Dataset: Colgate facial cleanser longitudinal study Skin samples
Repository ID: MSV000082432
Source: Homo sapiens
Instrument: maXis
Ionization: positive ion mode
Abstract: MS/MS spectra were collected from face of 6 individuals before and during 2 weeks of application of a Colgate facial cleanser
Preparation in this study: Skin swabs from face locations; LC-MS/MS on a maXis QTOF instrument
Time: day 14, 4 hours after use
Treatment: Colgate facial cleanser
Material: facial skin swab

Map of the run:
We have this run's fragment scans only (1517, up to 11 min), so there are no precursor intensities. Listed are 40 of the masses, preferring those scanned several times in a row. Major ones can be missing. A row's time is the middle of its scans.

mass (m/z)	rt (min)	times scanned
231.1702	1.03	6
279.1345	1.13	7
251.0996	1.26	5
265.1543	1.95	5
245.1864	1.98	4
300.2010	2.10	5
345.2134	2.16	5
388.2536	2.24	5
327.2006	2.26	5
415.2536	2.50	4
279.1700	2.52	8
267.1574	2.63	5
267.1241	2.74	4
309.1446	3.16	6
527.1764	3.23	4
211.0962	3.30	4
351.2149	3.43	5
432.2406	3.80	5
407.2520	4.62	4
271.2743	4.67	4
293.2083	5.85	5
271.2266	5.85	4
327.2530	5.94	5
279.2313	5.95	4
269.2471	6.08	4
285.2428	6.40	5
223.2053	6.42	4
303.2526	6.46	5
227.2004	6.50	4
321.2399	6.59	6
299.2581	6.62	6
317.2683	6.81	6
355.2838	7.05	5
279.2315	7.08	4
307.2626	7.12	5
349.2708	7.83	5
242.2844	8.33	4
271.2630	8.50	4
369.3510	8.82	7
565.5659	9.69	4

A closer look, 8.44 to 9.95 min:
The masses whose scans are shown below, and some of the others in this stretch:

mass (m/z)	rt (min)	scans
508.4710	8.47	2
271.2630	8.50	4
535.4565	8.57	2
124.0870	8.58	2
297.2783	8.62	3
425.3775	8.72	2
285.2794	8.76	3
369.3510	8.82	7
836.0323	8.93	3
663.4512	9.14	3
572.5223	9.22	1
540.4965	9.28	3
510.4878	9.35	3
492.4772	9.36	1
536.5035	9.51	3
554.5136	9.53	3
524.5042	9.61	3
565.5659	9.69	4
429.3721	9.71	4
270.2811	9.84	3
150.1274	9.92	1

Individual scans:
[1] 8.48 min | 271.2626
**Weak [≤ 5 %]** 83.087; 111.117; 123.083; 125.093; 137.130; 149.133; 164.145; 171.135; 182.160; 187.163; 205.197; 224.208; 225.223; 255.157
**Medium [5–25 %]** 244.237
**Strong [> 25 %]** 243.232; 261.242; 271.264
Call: C17H35O2+; most likely C17H34O2 as [M+H]+. No structure assigned.
Fragment ions: 271.264 = C17H35O2+ (precursor); 243.232 = C15H31O2+ loss of C2H4; 205.197 = C15H25+

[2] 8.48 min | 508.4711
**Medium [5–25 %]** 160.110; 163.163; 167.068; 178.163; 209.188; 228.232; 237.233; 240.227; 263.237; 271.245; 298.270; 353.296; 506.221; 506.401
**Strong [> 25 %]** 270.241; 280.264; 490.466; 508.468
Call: C32H62NO3+; most likely C32H61NO3 as [M+H]+. No structure assigned.

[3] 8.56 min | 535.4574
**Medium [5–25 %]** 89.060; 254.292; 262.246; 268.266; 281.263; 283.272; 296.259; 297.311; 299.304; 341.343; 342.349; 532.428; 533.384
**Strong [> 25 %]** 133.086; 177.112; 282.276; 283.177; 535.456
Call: Best ion formula, uncertain: C30H63O7+.

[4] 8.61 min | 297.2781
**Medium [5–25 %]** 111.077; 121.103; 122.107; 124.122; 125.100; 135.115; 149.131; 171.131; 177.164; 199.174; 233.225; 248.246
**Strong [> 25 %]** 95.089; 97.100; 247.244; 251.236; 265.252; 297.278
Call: C19H37O2+; most likely C19H36O2 as [M+H]+. No structure assigned.

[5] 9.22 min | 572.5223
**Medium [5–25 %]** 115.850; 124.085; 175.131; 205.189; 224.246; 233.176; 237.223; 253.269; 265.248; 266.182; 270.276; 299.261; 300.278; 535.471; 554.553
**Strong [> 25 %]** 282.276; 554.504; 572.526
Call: Best ion formula, uncertain: C34H70NO5+. Much of the strong signal is not assigned to this ion.

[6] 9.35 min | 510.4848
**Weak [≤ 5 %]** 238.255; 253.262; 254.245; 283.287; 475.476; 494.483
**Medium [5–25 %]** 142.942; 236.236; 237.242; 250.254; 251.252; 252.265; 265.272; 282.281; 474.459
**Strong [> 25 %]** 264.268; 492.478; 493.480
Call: Fragments are those of a ceramide. Mass fits Cer 32:1;O2, C32H63NO3, as [M+H]+.
Fragment ions: 492.478 = C32H62NO2+ loss of H2O; 282.281 = C18H36NO+; 264.268 = C18H34N+; 250.254 = C17H32N+; 236.236 = C16H30N+

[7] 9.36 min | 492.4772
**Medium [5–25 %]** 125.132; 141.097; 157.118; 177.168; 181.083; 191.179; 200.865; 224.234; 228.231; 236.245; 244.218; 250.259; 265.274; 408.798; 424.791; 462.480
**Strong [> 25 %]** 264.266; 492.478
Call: Elutes with scan 6, and together they fit one molecule, C32H63NO3, as [M+H]+ there and [M+H-H2O]+ here. So this ion is probably C32H62NO2+.

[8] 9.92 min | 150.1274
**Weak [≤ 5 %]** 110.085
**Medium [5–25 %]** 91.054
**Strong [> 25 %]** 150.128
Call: Composition C10H16N+; not identified further.
Fragment ions: 150.128 = C10H16N+ (precursor); 91.054 = C7H7+ loss of C3H9N

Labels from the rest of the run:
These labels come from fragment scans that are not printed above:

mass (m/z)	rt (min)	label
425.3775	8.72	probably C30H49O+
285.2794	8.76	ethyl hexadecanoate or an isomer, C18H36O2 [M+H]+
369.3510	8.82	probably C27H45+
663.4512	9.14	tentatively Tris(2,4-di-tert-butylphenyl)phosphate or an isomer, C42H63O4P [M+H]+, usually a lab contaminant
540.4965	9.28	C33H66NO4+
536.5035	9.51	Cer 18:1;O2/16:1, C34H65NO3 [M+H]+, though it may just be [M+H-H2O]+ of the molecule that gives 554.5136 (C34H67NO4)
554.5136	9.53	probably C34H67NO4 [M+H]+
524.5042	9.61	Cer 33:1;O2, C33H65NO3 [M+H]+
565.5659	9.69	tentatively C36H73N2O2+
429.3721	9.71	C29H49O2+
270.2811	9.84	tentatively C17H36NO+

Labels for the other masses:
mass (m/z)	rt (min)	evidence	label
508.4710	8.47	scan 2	probably C32H61NO3 [M+H]+
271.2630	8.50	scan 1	probably C17H34O2 [M+H]+
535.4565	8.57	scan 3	tentatively C30H63O7+
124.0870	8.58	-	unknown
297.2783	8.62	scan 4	probably C19H36O2 [M+H]+
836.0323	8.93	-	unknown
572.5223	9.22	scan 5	tentatively C34H70NO5+ (the spectrum may be mixed)
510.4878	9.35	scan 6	Cer 32:1;O2, C32H63NO3 [M+H]+
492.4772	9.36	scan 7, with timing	probably [M+H-H2O]+ of the molecule that gives 510.4878 (Cer 32:1;O2)
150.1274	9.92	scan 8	C10H16N+

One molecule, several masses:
- At 9.35 min, 2 masses probably come from one molecule, Cer 32:1;O2 (C32H63NO3): 510.4878 [M+H]+ and 492.4772 [M+H-H2O]+.